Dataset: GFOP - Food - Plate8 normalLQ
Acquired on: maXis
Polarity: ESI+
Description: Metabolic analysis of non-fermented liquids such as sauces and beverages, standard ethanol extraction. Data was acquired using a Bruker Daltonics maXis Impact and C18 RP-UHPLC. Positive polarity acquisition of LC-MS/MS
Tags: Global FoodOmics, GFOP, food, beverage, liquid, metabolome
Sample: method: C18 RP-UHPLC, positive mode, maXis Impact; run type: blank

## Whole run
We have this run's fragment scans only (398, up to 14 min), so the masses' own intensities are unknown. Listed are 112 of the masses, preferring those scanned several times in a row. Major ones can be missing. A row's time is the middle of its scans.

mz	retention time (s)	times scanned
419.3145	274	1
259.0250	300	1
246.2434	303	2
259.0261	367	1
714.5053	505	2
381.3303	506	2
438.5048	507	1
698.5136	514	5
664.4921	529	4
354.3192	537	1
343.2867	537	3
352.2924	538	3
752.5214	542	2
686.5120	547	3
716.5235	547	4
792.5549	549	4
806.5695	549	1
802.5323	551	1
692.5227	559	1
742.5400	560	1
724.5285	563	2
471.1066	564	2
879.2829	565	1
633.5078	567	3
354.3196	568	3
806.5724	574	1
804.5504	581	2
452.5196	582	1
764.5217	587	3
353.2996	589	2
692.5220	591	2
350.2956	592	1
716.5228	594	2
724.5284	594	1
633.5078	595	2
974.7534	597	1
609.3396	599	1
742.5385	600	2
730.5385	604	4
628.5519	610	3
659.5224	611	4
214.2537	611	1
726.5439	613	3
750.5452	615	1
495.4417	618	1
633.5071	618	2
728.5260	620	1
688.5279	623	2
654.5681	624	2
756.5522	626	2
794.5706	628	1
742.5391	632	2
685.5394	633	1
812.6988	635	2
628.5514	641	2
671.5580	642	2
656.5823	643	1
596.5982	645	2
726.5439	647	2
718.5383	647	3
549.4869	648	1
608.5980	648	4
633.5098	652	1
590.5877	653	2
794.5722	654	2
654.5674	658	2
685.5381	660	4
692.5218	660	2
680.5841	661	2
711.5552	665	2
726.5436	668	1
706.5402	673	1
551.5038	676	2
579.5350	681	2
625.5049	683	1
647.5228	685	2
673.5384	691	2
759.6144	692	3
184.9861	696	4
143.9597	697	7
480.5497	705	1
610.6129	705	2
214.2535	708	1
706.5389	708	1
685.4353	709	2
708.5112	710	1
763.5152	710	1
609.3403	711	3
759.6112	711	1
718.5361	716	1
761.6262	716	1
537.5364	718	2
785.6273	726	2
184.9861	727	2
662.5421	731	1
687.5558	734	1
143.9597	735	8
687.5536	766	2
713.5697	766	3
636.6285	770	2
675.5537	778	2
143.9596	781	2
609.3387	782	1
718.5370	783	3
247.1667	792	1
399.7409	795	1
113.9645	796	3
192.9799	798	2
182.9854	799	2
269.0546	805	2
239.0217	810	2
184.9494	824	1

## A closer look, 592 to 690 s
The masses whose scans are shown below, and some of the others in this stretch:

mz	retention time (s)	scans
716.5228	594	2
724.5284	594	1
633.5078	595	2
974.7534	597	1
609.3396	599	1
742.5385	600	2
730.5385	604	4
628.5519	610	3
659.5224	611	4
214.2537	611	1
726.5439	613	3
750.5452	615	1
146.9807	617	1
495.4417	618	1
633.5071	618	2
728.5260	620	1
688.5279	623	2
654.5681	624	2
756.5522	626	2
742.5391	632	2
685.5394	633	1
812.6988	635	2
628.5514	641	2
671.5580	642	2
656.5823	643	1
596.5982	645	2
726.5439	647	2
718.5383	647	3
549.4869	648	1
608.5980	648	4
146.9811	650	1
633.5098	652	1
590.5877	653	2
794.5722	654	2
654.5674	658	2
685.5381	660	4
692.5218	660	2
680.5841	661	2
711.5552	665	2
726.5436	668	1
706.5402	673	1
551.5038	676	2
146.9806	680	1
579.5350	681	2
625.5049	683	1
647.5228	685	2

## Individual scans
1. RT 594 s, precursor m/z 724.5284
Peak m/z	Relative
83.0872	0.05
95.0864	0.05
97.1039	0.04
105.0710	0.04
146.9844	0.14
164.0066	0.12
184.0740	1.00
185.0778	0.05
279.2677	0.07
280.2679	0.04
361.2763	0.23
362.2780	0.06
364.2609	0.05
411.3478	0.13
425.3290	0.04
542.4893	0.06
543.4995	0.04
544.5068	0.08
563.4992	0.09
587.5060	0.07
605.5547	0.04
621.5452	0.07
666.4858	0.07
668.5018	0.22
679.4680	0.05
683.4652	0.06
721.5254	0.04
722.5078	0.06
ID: Ion formula probably C41H75NO7P+.
Peak assignments:
679.4680 C39H68O7P+ (loss of C2H7N)
668.5018 C38H71NO6P+ (loss of C3H4O)
666.4858 C38H69NO6P+ (loss of C3H6O)
587.5060 C38H67O4+ (loss of C3H8NO3P)
544.5068 C36H66NO2+ (loss of C5H9O5P)
411.3478 C25H47O4+
364.2609 C18H39NO4P+
361.2763 C26H35N+•
279.2677 C19H35O+
184.0740 C5H15NO4P+
146.9844 C4H4O4P+
95.0864 C7H11+

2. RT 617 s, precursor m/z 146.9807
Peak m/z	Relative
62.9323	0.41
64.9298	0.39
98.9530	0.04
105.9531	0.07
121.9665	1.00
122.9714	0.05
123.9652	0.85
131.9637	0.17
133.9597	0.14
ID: Likely inorganic or metal-containing ion. Estimated probability 0.80.

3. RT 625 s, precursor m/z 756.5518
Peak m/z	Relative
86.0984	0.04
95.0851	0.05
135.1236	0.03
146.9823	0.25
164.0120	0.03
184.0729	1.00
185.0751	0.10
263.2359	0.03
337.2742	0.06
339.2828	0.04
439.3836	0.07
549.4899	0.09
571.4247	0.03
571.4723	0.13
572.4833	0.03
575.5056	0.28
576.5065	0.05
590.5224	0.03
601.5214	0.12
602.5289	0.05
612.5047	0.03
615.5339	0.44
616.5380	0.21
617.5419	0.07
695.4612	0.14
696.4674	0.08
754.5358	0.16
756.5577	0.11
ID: Ion formula probably C42H79NO8P+. Estimated probability 0.76. Class: Glycerophospholipids.
Peak assignments:
756.5577 C42H79NO8P+ precursor
615.5339 C40H71O4+ (loss of C2H8NO4P)
602.5289 C35H73NO4P+ (loss of C7H6O4)
601.5214 C39H69O4+ (loss of C3H10NO4P)
571.4723 C37H63O4+
549.4899 C35H65O4+
337.2742 C21H37O3+
184.0729 C5H15NO4P+
95.0851 C7H11+

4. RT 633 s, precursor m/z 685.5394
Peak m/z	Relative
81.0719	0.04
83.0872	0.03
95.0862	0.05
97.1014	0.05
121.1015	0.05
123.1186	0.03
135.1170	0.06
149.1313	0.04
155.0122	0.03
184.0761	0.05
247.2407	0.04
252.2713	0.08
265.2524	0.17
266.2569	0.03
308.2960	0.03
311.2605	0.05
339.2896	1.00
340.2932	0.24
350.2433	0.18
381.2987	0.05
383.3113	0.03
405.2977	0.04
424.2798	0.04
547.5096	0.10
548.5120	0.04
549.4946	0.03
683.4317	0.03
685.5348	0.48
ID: Not annotated.

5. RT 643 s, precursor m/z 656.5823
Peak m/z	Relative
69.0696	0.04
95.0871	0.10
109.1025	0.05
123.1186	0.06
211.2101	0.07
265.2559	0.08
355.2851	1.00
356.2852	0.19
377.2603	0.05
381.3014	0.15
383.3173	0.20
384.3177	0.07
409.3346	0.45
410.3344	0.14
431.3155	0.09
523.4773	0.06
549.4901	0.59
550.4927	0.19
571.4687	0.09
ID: Ion C39H78NO6+, likely [M+NH4]+ of C39H74O6; structure open. Some main peaks are unassigned, so the spectrum may be mixed.

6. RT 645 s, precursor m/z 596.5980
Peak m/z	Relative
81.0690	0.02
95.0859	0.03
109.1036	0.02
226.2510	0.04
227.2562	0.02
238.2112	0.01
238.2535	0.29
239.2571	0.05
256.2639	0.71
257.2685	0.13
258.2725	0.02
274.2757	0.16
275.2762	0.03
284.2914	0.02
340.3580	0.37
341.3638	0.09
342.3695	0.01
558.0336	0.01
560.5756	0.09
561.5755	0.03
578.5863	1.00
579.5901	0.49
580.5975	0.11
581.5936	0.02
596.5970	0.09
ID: Tentatively the lipid Cer 38:0;O2 (C38H77NO3, [M+H]+). Estimated probability 0.67.
Peak assignments:
596.5970 C38H78NO3+ precursor
578.5863 C38H76NO2+ (loss of H2O)
560.5756 C38H74NO+ (loss of 2 H2O)
340.3580 C22H46NO+
256.2639 C16H34NO+
238.2535 C16H32N+

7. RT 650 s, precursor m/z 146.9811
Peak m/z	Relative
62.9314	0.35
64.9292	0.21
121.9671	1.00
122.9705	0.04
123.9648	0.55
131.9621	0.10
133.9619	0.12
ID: Likely inorganic or metal-containing ion. Estimated probability 0.80.

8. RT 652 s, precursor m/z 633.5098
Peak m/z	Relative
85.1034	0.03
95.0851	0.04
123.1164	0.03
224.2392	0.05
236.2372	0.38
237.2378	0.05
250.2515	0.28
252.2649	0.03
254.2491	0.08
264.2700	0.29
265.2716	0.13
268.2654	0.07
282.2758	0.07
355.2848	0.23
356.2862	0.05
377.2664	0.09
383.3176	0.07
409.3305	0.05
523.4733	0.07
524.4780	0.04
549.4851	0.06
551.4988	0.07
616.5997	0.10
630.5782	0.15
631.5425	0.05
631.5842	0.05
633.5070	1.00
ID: Ion formula probably C39H69O6+. Another ion of the same compound would help confirm this.

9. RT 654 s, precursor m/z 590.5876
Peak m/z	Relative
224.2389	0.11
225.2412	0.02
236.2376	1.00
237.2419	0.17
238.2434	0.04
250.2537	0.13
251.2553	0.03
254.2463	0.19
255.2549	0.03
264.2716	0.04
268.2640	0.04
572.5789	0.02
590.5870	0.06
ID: Tentatively the lipid Cer 39:1;O2 (C39H77NO3, [M+H-H2O]+). Another ion of the same compound would help confirm this. Estimated probability 0.57.
Peak assignments:
590.5870 C39H76NO2+ precursor
250.2537 C17H32N+
236.2376 C16H30N+

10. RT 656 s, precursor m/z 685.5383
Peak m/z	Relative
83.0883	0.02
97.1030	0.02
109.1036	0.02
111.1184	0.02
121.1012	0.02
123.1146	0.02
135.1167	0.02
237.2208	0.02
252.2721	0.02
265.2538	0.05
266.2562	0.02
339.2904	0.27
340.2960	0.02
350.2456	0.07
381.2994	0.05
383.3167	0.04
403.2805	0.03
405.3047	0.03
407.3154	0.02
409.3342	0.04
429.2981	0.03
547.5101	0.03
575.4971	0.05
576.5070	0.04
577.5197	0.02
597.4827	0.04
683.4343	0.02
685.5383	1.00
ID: Ion C41H74NaO6+, likely [M+Na]+ of C41H74O6; structure open. This scan alone may not settle the call. Estimated probability 0.72.
Peak assignments:
685.5383 C41H74NaO6+ precursor
597.4827 C37H66NaO4+ (loss of C4H8O2)
577.5197 C37H69O4+ (loss of C4H5NaO2)
547.5101 C36H67O3+ (loss of C5H7NaO3)
429.2981 C25H42NaO4+
407.3154 C25H43O4+
403.2805 C23H40NaO4+
383.3167 C23H43O4+
381.2994 C23H41O4+
350.2456 C21H34O4+•
339.2904 C21H39O3+
265.2538 C18H33O+
237.2208 C16H29O+
135.1167 C10H15+
121.1012 C9H13+

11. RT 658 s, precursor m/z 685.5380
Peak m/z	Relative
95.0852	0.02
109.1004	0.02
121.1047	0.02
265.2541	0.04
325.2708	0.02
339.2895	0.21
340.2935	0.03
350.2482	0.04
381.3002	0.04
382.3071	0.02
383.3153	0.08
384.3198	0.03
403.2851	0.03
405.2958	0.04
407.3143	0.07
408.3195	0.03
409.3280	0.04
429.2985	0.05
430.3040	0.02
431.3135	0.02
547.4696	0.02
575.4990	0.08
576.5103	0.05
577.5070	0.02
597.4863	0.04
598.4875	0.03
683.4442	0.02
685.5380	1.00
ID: Ion C41H74NaO6+, likely [M+Na]+ of C41H74O6; structure open. Estimated probability 0.75. Class: Glycerolipids.
Peak assignments:
685.5380 C41H74NaO6+ precursor
575.4990 C35H68NaO4+ (loss of C6H6O2)
429.2985 C25H42NaO4+
409.3280 C23H46NaO4+
405.2958 C23H42NaO4+
403.2851 C25H39O4+
383.3153 C23H43O4+
381.3002 C23H41O4+
339.2895 C21H39O3+
325.2708 C18H38NaO3+
109.1004 C8H13+
95.0852 C7H11+

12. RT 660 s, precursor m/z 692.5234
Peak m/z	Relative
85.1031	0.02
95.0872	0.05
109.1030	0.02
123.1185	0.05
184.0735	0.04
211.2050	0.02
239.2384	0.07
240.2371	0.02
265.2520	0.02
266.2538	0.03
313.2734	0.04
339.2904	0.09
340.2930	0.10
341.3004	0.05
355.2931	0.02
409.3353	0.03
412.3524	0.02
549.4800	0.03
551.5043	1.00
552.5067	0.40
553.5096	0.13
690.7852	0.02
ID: The ion is C39H75KNO6+. Another ion of the same compound would help confirm this. Estimated probability 0.91.
Peak assignments:
551.5043 C35H67O4+ (loss of C4H8KNO2)
339.2904 C21H39O3+
313.2734 C19H37O3+

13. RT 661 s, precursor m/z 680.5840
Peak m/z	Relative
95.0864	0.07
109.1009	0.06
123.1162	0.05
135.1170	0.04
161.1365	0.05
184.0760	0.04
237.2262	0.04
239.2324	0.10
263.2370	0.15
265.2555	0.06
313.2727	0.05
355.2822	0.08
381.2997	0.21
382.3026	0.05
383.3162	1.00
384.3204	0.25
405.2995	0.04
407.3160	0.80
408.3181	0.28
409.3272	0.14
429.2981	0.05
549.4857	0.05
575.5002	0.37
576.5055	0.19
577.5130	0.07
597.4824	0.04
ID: Appears at about the same time as scan 10, and together they fit one molecule, C41H74O6, as [M+Na]+ there and [M+NH4]+ here. So this ion is probably C41H78NO6+.
Peak assignments:
549.4857 C35H65O4+ (loss of C6H13NO2)
407.3160 C25H43O4+
383.3162 C23H43O4+
381.2997 C23H41O4+
313.2727 C19H37O3+
263.2370 C18H31O+
184.0760 C12H10NO+
135.1170 C10H15+
123.1162 C9H15+
109.1009 C8H13+
95.0864 C7H11+

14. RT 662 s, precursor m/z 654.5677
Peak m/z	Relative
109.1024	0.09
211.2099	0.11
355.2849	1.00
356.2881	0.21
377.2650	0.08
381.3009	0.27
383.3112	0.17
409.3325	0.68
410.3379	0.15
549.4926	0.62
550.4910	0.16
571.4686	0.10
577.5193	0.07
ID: The ion is C39H76NO6+. Estimated probability 1.00. Class: Glycerolipids.
Peak assignments:
577.5193 C37H69O4+ (loss of C2H7NO2)
549.4926 C38H63NO+•
409.3325 C25H45O4+
381.3009 C23H41O4+
355.2849 C21H39O4+

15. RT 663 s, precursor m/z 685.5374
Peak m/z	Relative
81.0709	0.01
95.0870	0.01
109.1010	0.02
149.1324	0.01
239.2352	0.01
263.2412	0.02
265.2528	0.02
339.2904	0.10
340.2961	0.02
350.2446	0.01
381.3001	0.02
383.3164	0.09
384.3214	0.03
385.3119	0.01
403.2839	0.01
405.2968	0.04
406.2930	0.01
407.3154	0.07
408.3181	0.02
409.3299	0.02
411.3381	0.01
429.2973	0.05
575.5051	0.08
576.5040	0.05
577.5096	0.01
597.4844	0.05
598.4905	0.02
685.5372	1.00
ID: Ion formula probably C41H74NaO6+.
Peak assignments:
685.5372 C41H74NaO6+ precursor
597.4844 C37H66NaO4+ (loss of C4H8O2)
575.5051 C37H67O4+ (loss of C4H7NaO2)
429.2973 C25H42NaO4+
407.3154 C25H43O4+
405.2968 C23H42NaO4+
403.2839 C25H39O4+
385.3119 C26H41O2+
383.3164 C23H43O4+
381.3001 C23H41O4+
350.2446 C21H34O4+•
339.2904 C21H39O3+
265.2528 C18H33O+
149.1324 C11H17+
109.1010 C8H13+

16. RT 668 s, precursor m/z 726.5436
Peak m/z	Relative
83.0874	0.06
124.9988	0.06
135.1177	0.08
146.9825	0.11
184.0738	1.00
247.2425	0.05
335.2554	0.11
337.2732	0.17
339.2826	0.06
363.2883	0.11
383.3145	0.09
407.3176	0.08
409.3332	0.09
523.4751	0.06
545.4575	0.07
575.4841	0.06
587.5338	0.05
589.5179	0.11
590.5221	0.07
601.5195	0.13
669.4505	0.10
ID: Ion formula probably C41H77NO7P+.
Peak assignments:
601.5195 C39H69O4+ (loss of C2H8NO3P)
589.5179 C38H69O4+ (loss of C3H8NO3P)
575.4841 C40H63O2+
545.4575 C35H61O4+ (loss of C6H16NO3P)
383.3145 C23H43O4+
363.2883 C23H39O3+
337.2732 C21H37O3+
247.2425 C18H31+
184.0738 C5H15NO4P+
135.1177 C10H15+
124.9988 C2H6O4P+

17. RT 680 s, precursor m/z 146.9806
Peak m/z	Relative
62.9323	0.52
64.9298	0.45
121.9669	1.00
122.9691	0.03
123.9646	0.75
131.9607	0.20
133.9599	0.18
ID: Likely inorganic or metal-containing ion. Estimated probability 0.80.

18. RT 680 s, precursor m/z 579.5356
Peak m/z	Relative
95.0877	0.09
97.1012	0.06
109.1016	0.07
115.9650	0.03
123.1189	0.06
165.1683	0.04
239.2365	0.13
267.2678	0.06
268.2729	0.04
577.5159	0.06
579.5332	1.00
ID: Ion formula probably C37H71O4+. This scan alone may not settle the call.

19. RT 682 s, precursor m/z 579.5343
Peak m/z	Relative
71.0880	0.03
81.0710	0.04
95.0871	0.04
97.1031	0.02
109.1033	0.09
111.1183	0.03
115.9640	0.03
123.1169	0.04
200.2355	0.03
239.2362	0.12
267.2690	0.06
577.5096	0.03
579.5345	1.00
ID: Ion formula probably C37H71O4+.

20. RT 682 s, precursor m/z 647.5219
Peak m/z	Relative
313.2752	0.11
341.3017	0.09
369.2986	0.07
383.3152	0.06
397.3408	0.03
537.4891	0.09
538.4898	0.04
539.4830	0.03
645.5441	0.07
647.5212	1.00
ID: The ion is C38H72NaO6+. Estimated probability 0.98. Class: Glycerolipids.
Peak assignments:
647.5212 C38H72NaO6+ precursor
539.4830 C37H63O2+
537.4891 C34H65O4+ (loss of C4H7NaO2)
383.3152 C23H43O4+
313.2752 C19H37O3+

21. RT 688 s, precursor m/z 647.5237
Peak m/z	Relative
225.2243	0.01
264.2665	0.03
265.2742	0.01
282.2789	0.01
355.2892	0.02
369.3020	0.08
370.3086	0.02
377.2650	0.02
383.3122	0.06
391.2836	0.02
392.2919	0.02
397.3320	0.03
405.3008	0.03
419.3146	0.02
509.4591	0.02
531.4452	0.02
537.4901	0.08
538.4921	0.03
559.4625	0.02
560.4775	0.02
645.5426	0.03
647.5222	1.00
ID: The ion is C38H72NaO6+. This scan alone may not settle the call.

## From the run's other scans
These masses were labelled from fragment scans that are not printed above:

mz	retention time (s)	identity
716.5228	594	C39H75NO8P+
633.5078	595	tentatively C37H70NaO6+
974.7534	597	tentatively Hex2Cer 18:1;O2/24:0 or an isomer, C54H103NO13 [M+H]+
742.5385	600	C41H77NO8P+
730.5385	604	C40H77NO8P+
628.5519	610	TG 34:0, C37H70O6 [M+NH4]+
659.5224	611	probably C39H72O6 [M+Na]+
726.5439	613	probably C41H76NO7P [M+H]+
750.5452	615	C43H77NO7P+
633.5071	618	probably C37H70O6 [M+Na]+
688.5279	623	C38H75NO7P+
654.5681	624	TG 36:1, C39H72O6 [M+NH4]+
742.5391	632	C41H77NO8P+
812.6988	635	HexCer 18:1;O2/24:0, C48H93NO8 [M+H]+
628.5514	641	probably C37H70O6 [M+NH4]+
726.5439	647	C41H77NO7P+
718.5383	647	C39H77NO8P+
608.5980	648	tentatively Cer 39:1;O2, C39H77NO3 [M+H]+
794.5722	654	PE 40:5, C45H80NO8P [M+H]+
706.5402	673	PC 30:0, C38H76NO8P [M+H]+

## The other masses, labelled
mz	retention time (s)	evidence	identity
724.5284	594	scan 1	tentatively C41H75NO7P+
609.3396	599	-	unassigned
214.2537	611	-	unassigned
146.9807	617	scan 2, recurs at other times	probably an inorganic or metal-containing ion (perhaps background, or a peak's tail)
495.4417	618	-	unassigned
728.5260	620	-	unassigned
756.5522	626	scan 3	tentatively C42H79NO8P+
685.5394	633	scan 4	unassigned
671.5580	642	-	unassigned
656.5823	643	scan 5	probably C39H74O6 [M+NH4]+ (the spectrum may be mixed)
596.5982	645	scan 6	tentatively Cer 38:0;O2, C38H77NO3 [M+H]+
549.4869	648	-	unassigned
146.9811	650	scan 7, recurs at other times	probably an inorganic or metal-containing ion (perhaps background, or a peak's tail)
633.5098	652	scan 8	tentatively C39H69O6+
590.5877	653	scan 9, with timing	probably [M+H-H2O]+ of the molecule that gives 608.5980 (tentatively Cer 39:1;O2)
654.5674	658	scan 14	C39H76NO6+
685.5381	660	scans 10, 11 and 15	probably C41H74O6 [M+Na]+
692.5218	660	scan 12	probably C39H75KNO6+
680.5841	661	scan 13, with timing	probably [M+NH4]+ of the molecule that gives 685.5381 (C41H74O6)
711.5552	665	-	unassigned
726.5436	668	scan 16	tentatively C41H77NO7P+
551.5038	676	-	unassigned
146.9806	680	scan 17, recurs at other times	probably an inorganic or metal-containing ion (perhaps background, or a peak's tail)
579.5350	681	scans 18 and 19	tentatively C37H71O4+
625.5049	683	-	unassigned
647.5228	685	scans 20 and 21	C38H72NaO6+

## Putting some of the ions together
- At 648 s, 2 masses probably come from one molecule, tentatively Cer 39:1;O2 (C39H77NO3): 608.5980 [M+H]+ and 590.5877 [M+H-H2O]+.
- At 660 s, 2 masses probably come from one molecule, C41H74O6: 685.5381 [M+Na]+ and 680.5841 [M+NH4]+.